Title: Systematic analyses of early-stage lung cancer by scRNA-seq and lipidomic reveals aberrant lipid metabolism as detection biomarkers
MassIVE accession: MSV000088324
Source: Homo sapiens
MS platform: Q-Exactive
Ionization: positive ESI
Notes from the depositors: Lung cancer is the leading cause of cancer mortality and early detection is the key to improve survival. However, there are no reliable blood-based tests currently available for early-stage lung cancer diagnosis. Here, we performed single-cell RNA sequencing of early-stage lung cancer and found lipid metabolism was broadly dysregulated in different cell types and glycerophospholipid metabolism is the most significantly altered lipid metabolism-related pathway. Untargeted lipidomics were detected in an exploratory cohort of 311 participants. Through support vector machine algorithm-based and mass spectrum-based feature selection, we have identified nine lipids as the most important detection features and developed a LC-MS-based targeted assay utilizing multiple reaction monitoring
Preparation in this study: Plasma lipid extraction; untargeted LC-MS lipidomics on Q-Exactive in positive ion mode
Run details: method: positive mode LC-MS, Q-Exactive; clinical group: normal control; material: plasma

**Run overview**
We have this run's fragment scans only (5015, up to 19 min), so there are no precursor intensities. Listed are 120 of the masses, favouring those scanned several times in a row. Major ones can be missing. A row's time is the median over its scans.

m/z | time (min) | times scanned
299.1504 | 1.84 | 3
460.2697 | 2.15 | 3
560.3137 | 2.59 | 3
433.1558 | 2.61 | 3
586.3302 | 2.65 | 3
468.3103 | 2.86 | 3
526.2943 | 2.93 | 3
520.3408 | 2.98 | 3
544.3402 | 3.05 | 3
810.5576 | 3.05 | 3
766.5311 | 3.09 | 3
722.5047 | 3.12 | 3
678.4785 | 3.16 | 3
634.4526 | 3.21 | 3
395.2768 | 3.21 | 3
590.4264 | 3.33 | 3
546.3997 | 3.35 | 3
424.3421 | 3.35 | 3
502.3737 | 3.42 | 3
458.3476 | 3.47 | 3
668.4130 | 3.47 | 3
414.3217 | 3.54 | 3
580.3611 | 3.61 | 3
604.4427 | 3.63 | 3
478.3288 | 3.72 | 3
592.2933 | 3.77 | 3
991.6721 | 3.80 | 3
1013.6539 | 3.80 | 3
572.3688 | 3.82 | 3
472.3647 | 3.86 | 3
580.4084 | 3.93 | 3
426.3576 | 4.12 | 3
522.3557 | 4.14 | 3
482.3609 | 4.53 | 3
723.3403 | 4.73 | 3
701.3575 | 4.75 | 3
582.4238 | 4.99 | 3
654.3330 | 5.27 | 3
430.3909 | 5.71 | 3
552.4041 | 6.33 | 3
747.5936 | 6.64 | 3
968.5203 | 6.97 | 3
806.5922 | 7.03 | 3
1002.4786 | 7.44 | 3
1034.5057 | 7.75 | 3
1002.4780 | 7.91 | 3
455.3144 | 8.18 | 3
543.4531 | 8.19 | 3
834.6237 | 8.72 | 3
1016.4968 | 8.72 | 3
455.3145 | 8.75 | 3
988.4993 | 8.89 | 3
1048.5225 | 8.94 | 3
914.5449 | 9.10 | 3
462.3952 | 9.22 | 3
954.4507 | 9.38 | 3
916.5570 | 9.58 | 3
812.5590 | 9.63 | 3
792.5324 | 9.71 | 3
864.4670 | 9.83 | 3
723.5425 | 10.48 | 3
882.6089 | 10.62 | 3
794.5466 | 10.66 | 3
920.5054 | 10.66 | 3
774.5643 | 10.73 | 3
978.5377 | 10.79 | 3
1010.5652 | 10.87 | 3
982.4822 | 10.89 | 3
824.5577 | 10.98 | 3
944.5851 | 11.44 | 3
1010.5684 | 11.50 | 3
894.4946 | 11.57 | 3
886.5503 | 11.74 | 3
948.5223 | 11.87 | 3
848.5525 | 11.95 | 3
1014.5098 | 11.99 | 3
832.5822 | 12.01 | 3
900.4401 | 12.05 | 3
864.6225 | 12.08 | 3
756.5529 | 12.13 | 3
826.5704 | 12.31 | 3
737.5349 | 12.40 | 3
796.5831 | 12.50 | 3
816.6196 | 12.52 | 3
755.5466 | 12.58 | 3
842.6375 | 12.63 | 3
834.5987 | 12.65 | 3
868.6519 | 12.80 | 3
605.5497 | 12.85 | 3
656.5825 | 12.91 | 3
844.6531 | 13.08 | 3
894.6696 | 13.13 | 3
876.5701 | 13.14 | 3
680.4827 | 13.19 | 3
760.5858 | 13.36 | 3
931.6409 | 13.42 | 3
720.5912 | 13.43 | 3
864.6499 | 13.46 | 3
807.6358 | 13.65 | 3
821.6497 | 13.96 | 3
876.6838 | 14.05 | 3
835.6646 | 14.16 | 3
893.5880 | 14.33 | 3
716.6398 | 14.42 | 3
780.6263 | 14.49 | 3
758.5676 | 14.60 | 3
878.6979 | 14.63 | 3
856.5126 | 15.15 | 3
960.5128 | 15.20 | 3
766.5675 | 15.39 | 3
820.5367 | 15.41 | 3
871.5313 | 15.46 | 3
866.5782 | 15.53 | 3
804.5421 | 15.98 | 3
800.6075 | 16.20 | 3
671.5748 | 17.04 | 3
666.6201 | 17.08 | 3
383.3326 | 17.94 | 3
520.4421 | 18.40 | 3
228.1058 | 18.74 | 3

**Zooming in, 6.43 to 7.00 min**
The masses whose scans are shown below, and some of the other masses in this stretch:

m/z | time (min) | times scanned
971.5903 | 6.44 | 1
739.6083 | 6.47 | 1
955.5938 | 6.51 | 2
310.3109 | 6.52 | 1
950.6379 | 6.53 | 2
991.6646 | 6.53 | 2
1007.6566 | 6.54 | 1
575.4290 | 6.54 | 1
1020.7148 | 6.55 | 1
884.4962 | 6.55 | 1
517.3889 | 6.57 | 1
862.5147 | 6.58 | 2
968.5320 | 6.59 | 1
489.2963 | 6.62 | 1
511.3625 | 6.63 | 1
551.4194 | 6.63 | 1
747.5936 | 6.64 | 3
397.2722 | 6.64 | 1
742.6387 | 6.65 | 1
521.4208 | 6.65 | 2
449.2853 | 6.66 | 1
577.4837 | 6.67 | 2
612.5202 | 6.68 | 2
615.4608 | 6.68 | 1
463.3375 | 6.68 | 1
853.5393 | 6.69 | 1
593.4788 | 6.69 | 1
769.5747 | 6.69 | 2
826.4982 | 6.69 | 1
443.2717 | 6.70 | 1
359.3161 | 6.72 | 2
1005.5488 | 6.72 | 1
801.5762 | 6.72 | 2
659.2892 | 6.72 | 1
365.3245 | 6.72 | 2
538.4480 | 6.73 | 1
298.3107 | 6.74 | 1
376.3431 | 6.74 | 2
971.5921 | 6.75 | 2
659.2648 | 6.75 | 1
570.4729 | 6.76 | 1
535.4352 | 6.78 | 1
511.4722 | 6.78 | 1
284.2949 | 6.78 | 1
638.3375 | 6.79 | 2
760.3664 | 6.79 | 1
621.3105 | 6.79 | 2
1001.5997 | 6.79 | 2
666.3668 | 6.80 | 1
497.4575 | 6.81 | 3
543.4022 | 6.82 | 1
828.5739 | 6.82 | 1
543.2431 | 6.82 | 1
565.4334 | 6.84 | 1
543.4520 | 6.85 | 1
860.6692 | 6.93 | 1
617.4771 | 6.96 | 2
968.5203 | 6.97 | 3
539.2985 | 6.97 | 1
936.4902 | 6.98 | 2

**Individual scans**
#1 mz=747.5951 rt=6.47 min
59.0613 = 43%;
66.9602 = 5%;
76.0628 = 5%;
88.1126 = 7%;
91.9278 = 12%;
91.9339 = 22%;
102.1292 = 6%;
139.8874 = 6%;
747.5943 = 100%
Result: Best ion formula, uncertain: C42H84O8P+. A better scan would help confirm this.

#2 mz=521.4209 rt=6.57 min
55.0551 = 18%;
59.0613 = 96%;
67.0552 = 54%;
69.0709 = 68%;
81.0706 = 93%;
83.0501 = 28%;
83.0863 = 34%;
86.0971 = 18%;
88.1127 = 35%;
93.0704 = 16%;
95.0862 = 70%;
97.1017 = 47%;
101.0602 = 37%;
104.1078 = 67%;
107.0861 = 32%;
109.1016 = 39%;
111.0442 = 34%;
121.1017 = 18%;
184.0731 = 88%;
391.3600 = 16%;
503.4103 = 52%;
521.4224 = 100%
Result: Mass differences fit H2O to 503.4103. Small ions: 121.1017 C9H13+, 109.1016 C8H13+, 107.0861 C8H11+, 104.1078 C5H14NO+, 97.1017 C7H13+, 95.0862 C7H11+, 93.0704 C7H9+, 88.1127 C5H14N+, 86.0971 C5H12N+, 83.0863 C6H11+, 81.0706 C6H9+, 69.0709 C5H9+, 67.0552 C5H7+, 59.0613 C2H7N2+, 55.0551 C4H7+. Often a marker: 104.1078 (choline); isomers are possible.

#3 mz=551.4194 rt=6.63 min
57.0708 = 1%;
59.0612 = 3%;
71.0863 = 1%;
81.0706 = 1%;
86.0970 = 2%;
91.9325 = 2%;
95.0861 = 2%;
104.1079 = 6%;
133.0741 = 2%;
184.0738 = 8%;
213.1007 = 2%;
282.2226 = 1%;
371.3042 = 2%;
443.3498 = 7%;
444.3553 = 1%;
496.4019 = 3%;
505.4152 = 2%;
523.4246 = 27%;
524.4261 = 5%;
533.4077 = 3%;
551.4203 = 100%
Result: Best ion formula, uncertain: C28H60N2O6P+.
Possible structures for C28H59N2O6P [M+H]+ (probability): CCCCCCCCCCCCCCCCCC(=O)NCC(COP(=O)([O-])OCC[N+](C)(C)C)OCC 0.17; none of these 0.83
Peak formulas, by exact mass: 59.0612: C2H7N2+; 86.0970: C5H12N+; 95.0861: C7H11+; 104.1079: C5H14NO+; 184.0738: C5H15NO4P+; 213.1007: C6H18N2O4P+; 505.4152: C27H58N2O4P+ (CH2O2 lost); 523.4246: C27H60N2O5P+ (CO lost); 533.4077: C28H58N2O5P+ (H2O lost); 551.4203: C28H60N2O6P+ precursor

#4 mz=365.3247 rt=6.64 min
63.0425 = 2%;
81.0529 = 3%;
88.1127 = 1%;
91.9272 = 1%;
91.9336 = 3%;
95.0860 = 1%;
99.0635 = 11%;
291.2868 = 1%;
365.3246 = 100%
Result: Small ions: 95.0860 C7H11+, 88.1127 C5H14N+.

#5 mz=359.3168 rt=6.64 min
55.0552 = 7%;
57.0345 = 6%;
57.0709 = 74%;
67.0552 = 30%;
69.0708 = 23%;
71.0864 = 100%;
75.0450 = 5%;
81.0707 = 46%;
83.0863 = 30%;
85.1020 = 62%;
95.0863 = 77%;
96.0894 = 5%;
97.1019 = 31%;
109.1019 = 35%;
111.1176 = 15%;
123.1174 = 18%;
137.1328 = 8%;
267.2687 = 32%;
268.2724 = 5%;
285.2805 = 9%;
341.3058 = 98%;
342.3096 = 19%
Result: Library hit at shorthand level: MG 18:0 | C21H42O4 | [M+H]+. Branching and the place of the chain on the backbone are not determined.
Peak formulas, by exact mass: 55.0552: C4H7+; 57.0345: C3H5O+; 57.0709: C4H9+; 67.0552: C5H7+; 69.0708: C5H9+; 71.0864: C5H11+; 75.0450: C3H7O2+; 81.0707: C6H9+; 83.0863: C6H11+; 85.1020: C6H13+; 95.0863: C7H11+; 97.1019: C7H13+; 109.1019: C8H13+; 111.1176: C8H15+; 123.1174: C9H15+; 137.1328: C10H17+; 267.2687: C18H35O+ (C3H8O3 lost); 285.2805: C18H37O2+ (C3H6O2 lost); 341.3058: C21H41O3+ (H2O lost)

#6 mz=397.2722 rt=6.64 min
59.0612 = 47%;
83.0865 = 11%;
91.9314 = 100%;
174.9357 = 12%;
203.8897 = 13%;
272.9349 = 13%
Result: Elutes with scan 5, and together they fit one molecule, C21H42O4, as [M+H]+ there and [M+K]+ here. So this ion is probably C21H42KO4+.

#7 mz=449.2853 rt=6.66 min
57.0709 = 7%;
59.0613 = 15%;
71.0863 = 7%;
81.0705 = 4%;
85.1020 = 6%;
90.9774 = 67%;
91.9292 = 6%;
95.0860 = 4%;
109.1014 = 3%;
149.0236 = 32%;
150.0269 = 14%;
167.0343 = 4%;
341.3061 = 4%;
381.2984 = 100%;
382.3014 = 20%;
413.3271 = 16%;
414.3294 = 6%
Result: Small ions: 85.1020 C6H13+, 71.0863 C5H11+, 59.0613 C2H7N2+, 57.0709 C4H9+.

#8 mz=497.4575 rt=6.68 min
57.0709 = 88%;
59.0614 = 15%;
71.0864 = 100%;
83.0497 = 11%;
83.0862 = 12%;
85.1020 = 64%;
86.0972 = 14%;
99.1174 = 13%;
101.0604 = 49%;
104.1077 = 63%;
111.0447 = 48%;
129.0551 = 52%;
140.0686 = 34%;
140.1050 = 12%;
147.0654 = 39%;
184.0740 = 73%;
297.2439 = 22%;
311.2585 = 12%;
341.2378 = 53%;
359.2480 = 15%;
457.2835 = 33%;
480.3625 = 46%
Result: Small ions: 104.1077 C5H14NO+, 99.1174 C7H15+, 86.0972 C5H12N+, 85.1020 C6H13+, 83.0862 C6H11+, 71.0864 C5H11+, 59.0614 C2H7N2+, 57.0709 C4H9+. Often a marker: 104.1077 (choline); isomers are possible.

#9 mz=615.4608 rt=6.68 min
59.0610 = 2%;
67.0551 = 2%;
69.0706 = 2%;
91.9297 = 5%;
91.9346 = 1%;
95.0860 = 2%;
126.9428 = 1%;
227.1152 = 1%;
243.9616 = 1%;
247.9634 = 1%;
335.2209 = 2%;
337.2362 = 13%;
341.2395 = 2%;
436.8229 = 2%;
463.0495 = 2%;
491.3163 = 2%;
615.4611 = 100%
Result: Best ion formula, uncertain: C36H64NaO6+. A better scan would help confirm this.
Peak formulas, by exact mass: 67.0551: C5H7+; 69.0706: C5H9+; 95.0860: C7H11+; 337.2362: C18H34NaO4+; 615.4611: C36H64NaO6+ precursor

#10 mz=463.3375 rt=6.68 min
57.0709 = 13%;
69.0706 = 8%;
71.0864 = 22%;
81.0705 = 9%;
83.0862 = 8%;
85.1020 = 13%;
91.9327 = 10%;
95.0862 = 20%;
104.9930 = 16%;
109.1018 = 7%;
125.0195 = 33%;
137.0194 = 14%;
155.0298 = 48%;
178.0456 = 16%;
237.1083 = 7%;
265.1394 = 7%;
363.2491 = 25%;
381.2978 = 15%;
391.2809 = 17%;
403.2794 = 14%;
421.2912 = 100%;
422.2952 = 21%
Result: Mass differences fit C3H6 to 421.2912. Small ions: 109.1018 C8H13+, 95.0862 C7H11+, 85.1020 C6H13+, 83.0862 C6H11+, 81.0705 C6H9+, 71.0864 C5H11+, 69.0706 C5H9+, 57.0709 C4H9+.

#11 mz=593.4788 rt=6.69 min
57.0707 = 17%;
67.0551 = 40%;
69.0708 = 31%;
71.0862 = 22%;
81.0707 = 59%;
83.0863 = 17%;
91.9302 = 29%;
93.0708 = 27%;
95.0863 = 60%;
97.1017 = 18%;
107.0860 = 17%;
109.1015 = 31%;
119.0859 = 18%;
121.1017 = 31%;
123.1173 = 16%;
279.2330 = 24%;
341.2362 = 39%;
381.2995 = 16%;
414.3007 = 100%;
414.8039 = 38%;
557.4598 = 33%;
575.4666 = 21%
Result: Best ion formula, uncertain: C36H65O6+. A better scan would help confirm this.
Peak formulas, by exact mass: 57.0707: C4H9+; 67.0551: C5H7+; 69.0708: C5H9+; 71.0862: C5H11+; 81.0707: C6H9+; 83.0863: C6H11+; 93.0708: C7H9+; 95.0863: C7H11+; 97.1017: C7H13+; 107.0860: C8H11+; 109.1015: C8H13+; 119.0859: C9H11+; 121.1017: C9H13+; 123.1173: C9H15+; 279.2330: C18H31O2+; 341.2362: C19H33O5+; 381.2995: C23H41O4+; 557.4598: C36H61O4+ (2 H2O lost); 575.4666: C36H63O5+ (H2O lost)

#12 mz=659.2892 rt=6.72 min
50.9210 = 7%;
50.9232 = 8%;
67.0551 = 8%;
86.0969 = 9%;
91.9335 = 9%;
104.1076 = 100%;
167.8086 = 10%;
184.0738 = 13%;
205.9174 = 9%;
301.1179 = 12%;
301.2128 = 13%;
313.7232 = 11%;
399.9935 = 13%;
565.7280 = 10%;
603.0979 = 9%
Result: Best ion formula, uncertain: C33H50NaO8P2+. This ion alone may not settle the call.

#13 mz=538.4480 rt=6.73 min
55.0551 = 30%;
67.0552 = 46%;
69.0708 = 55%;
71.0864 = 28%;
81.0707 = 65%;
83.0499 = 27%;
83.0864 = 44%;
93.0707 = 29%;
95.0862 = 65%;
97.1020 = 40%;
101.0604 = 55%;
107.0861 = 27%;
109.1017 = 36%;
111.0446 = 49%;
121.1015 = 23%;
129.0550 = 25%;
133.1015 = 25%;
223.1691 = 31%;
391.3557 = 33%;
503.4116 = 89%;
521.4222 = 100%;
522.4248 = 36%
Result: C32H60NO5+; most likely C32H56O5 as [M+NH4]+. No structure assigned. A better scan would help confirm this.
Peak formulas, by exact mass: 55.0551: C4H7+; 67.0552: C5H7+; 69.0708: C5H9+; 71.0864: C5H11+; 81.0707: C6H9+; 83.0499: C5H7O+; 83.0864: C6H11+; 93.0707: C7H9+; 95.0862: C7H11+; 97.1020: C7H13+; 101.0604: C5H9O2+; 107.0861: C8H11+; 109.1017: C8H13+; 111.0446: C6H7O2+; 121.1015: C9H13+; 129.0550: C6H9O3+; 133.1015: C10H13+; 223.1691: C14H23O2+; 503.4116: C32H55O4+ (H2O + NH3 lost); 521.4222: C32H57O5+ (NH3 lost)

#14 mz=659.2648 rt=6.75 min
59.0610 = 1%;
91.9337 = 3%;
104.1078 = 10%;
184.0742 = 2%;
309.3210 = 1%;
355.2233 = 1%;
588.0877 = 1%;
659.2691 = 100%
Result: Best ion formula, uncertain: C33H50KO7P2+. This ion alone may not settle the call.

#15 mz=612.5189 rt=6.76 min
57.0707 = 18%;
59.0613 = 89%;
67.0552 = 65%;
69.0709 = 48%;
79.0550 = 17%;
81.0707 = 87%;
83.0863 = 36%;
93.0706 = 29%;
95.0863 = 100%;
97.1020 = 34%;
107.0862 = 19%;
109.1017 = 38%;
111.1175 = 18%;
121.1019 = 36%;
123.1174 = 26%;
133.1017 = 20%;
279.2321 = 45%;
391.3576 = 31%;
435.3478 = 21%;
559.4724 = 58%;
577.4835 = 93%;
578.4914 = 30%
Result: Best ion formula, uncertain: C36H70NO6+.
Peak formulas, by exact mass: 57.0707: C4H9+; 67.0552: C5H7+; 69.0709: C5H9+; 79.0550: C6H7+; 81.0707: C6H9+; 83.0863: C6H11+; 93.0706: C7H9+; 95.0863: C7H11+; 97.1020: C7H13+; 107.0862: C8H11+; 109.1017: C8H13+; 111.1175: C8H15+; 121.1019: C9H13+; 123.1174: C9H15+; 133.1017: C10H13+; 279.2321: C18H31O2+; 391.3576: C26H47O2+; 559.4724: C36H63O4+ (2 H2O + NH3 lost); 577.4835: C36H65O5+ (H2O + NH3 lost); 578.4914: C36H66O5+•

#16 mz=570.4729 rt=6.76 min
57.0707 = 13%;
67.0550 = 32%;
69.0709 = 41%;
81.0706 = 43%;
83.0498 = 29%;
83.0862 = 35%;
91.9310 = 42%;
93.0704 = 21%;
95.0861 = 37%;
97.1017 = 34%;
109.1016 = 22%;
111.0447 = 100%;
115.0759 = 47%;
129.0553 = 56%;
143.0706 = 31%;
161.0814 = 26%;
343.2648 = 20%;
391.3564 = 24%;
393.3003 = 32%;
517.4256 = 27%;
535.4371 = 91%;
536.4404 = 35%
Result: Mass differences fit H2O + NH3 to 535.4371. Formula candidates: C33H64NO6+ 0.66. The first would be C33H60O6 as [M+NH4]+. Under C33H64NO6+: fragment formulas: 535.4371 C33H59O5+, 517.4256 C33H57O4+, 391.3564 C26H47O2+, 161.0814 C7H13O4+, 143.0706 C7H11O3+, 129.0553 C6H9O3+, 115.0759 C6H11O2+, 111.0447 C6H7O2+, 109.1016 C8H13+, 97.1017 C7H13+, 95.0861 C7H11+, 93.0704 C7H9+, 83.0862 C6H11+, 83.0498 C5H7O+, 81.0706 C6H9+, 69.0709 C5H9+, 67.0550 C5H7+, 57.0707 C4H9+.

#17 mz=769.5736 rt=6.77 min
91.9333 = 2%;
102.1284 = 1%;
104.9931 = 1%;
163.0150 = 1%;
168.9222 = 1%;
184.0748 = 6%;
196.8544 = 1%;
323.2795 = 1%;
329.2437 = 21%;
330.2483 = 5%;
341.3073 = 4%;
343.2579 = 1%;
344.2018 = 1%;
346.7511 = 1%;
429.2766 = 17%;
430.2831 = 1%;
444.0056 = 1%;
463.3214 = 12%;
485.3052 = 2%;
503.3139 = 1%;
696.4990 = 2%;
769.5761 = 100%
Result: Best ion formula, uncertain: C42H83NaO8P+. This ion alone may not settle the call.
Peak formulas, by exact mass: 163.0150: C3H9NaO4P+; 341.3073: C21H41O3+; 485.3052: C24H47NaO6P+; 769.5761: C42H83NaO8P+ precursor

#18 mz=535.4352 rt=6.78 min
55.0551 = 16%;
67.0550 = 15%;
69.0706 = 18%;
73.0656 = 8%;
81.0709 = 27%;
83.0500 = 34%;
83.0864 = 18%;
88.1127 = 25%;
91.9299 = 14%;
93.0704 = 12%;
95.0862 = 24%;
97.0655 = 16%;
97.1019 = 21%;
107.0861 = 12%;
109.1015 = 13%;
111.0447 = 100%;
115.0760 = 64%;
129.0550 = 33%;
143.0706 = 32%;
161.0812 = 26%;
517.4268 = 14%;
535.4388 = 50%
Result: Mass differences fit H2O to 517.4268. Small ions: 109.1015 C8H13+, 107.0861 C8H11+, 97.1019 C7H13+, 95.0862 C7H11+, 93.0704 C7H9+, 88.1127 C5H14N+, 83.0864 C6H11+, 81.0709 C6H9+, 69.0706 C5H9+, 67.0550 C5H7+, 55.0551 C4H7+.

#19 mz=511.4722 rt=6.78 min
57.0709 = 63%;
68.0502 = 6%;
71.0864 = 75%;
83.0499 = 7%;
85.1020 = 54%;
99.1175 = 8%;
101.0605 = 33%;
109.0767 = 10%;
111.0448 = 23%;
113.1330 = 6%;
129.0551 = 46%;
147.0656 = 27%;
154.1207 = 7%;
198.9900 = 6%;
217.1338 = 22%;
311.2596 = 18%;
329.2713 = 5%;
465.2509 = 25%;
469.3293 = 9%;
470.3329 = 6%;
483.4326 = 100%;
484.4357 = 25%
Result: Composition C32H63O4+; not identified further. Class: Fatty Acyls.
Peak formulas, by exact mass: 57.0709: C4H9+; 71.0864: C5H11+; 83.0499: C5H7O+; 85.1020: C6H13+; 99.1175: C7H15+; 101.0605: C5H9O2+; 111.0448: C6H7O2+; 113.1330: C8H17+; 129.0551: C6H9O3+; 147.0656: C6H11O4+; 311.2596: C19H35O3+; 329.2713: C19H37O4+

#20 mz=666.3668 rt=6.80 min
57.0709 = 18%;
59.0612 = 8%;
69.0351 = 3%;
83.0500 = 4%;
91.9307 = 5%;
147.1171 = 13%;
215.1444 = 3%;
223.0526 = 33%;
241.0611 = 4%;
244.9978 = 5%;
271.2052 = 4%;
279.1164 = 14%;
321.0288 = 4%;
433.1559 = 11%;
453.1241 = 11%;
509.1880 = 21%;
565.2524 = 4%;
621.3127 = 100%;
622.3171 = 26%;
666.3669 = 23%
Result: Mass differences fit C2H7N to 621.3127. Small ions: 147.1171 C11H15+, 59.0612 C2H7N2+, 57.0709 C4H9+.

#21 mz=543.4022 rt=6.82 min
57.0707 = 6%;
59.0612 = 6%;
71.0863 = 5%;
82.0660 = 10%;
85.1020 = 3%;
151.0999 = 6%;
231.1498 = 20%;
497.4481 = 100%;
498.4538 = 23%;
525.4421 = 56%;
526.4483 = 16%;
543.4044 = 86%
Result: Comes out with scan 13, and together they fit one molecule, C32H56O5, as [M+NH4]+ there and [M+Na]+ here. So this ion is probably C32H56NaO5+.

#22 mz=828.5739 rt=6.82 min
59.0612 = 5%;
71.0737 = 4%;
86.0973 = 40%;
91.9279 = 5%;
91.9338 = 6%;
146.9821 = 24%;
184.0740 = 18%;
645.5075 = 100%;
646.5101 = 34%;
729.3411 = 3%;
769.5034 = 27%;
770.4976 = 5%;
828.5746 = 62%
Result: A weak lead: PC 35:1;O2, C43H84NO10P, [M+Na]+.
Peak formulas, by exact mass: 86.0973: C5H12N+; 146.9821: C2H5NaO4P+; 769.5034: C40H75NaO10P+ (C3H9N lost); 770.4976: C39H74NNaO10P+ (C4H10 lost); 828.5746: C43H84NNaO10P+ precursor

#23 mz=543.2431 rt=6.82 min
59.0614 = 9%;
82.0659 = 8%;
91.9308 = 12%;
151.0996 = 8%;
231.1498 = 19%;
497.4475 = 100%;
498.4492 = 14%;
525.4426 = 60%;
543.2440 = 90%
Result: Small ions: 82.0659 C5H8N+, 59.0614 C2H7N2+.

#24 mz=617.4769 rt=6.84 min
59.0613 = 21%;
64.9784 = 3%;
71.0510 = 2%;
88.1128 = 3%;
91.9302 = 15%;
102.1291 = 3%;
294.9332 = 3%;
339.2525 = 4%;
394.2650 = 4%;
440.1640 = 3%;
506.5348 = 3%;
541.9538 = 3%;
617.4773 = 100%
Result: Best ion formula, uncertain: C36H66NaO6+. A better scan would help confirm this.

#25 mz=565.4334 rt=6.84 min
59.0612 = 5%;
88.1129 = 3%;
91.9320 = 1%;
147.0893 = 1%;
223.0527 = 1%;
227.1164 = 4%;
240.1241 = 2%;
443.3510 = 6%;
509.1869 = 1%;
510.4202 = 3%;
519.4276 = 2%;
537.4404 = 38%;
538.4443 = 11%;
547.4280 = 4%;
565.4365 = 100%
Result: Mass differences fit CO to 537.4404. Small ions: 88.1129 C5H14N+, 59.0612 C2H7N2+. Formula candidates: C31H57N4O5+ 0.13.

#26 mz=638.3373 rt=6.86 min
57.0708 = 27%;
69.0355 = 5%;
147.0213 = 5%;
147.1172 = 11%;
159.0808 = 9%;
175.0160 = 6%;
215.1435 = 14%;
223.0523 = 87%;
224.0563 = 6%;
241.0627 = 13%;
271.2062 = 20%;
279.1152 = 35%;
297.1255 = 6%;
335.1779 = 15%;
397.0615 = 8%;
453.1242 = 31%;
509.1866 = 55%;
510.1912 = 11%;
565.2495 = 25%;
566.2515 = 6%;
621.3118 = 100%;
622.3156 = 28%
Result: [M+NH4]+ of C33H50O7P2; best candidate, uncertain: CC(C)(C)c1ccc(OP2OCC3(CO2)COP(=O)(Oc2ccc(C(C)(C)C)cc2C(C)(C)C)OC3)c(C(C)(C)C)c1.
Possible structures for C33H50O7P2 [M+NH4]+ (probability): CC(C)(C)c1ccc(OP2OCC3(CO2)COP(=O)(Oc2ccc(C(C)(C)C)cc2C(C)(C)C)OC3)c(C(C)(C)C)c1 0.55; none of these 0.45
Peak formulas, by exact mass: 57.0708: C4H9+; 147.0213: C5H8O3P+; 147.1172: C11H15+; 159.0808: C11H11O+; 175.0160: C6H8O4P+; 215.1435: C15H19O+; 241.0627: C11H14O4P+; 271.2062: C19H27O+; 297.1255: C15H22O4P+; 397.0615: C17H19O7P2+; 453.1242: C21H27O7P2+; 509.1866: C25H35O7P2+; 565.2495: C29H43O7P2+ (C4H11N lost); 621.3118: C33H51O7P2+ (NH3 lost)

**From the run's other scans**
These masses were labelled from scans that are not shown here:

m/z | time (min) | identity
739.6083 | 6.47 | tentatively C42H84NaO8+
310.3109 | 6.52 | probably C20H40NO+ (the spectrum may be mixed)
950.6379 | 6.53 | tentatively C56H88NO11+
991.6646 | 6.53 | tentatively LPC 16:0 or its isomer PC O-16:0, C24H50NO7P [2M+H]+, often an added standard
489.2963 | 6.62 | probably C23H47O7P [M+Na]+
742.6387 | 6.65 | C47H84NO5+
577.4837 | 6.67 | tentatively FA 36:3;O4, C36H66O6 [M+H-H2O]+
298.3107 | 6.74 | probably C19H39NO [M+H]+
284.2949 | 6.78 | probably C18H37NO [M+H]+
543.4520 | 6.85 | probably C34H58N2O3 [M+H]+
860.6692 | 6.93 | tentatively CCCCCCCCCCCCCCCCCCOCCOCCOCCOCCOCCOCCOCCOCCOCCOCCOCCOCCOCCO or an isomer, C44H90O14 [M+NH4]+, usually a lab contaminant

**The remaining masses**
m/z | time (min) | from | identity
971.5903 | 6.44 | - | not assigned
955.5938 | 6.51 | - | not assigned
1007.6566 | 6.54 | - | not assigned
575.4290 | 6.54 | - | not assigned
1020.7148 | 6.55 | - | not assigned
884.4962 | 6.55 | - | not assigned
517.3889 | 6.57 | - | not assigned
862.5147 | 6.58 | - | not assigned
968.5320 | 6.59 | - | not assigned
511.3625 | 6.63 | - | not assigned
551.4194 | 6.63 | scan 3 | tentatively C28H60N2O6P+
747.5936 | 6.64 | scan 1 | tentatively C42H84O8P+
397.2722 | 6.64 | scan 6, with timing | probably [M+K]+ of the molecule that gives 359.3161 (putatively MG 18:0)
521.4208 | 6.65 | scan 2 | not assigned
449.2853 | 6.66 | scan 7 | not assigned
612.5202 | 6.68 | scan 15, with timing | probably [M+NH4]+ of the molecule that gives 577.4837 (tentatively FA 36:3;O4)
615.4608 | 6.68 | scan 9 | tentatively C36H64NaO6+
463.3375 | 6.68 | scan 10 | not assigned
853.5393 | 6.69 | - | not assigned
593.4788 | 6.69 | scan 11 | tentatively C36H65O6+
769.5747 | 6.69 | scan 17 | tentatively C42H83NaO8P+
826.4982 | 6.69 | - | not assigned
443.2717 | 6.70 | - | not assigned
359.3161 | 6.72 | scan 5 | putatively MG 18:0, C21H42O4 [M+H]+
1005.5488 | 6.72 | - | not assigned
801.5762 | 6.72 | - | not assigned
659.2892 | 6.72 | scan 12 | tentatively C33H50NaO8P2+
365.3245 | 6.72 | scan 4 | not assigned
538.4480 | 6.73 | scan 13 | probably C32H56O5 [M+NH4]+
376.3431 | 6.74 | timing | probably [M+NH4]+ of the molecule that gives 359.3161 (putatively MG 18:0)
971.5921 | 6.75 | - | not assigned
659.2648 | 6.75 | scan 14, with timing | probably [M+K]+ of the molecule that gives 638.3375 (C33H50O7P2), usually a lab contaminant
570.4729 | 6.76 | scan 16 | not assigned
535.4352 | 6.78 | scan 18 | not assigned
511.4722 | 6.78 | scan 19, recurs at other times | C32H63O4+ (perhaps background, or a peak's tail)
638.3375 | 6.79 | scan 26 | tentatively CC(C)(C)c1ccc(OP2OCC3(CO2)COP(=O)(Oc2ccc(C(C)(C)C)cc2C(C)(C)C)OC3)c(C(C)(C)C)c1, C33H50O7P2 [M+NH4]+, usually a lab contaminant
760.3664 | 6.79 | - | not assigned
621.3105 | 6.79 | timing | probably [M+H]+ of the molecule that gives 638.3375 (C33H50O7P2), usually a lab contaminant
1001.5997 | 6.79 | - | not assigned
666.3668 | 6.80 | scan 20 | not assigned
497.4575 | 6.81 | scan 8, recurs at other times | not assigned (perhaps background, or a peak's tail)
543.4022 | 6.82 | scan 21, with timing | probably [M+Na]+ of the molecule that gives 538.4480 (C32H56O5)
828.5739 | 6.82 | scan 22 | tentatively PC 35:1;O2, C43H84NO10P [M+Na]+
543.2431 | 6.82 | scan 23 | not assigned
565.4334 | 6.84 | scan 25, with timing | probably [M+Na]+ of the molecule that gives 543.4520 (C34H58N2O3)
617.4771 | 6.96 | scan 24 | tentatively C36H66NaO6+
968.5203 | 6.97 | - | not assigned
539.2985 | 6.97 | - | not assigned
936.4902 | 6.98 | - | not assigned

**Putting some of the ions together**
- At 6.67 min, 2 masses probably come from one molecule, tentatively FA 36:3;O4 (C36H66O6): 577.4837 [M+H-H2O]+ and 612.5202 [M+NH4]+.
- At 6.72 min, 3 masses probably come from one molecule, putatively MG 18:0 (C21H42O4): 359.3161 [M+H]+, 376.3431 [M+NH4]+ and 397.2722 [M+K]+.
- At 6.73 min, 2 masses probably come from one molecule, C32H56O5: 538.4480 [M+NH4]+ and 543.4022 [M+Na]+.
- At 6.79 min, 3 masses probably come from one molecule, tentatively CC(C)(C)c1ccc(OP2OCC3(CO2)COP(=O)(Oc2ccc(C(C)(C)C)cc2C(C)(C)C)OC3)c(C(C)(C)C)c1 (C33H50O7P2), usually a lab contaminant: 638.3375 [M+NH4]+, 621.3105 [M+H]+ and 659.2648 [M+K]+.
- At 6.85 min, 2 masses probably come from one molecule, C34H58N2O3: 543.4520 [M+H]+ and 565.4334 [M+Na]+.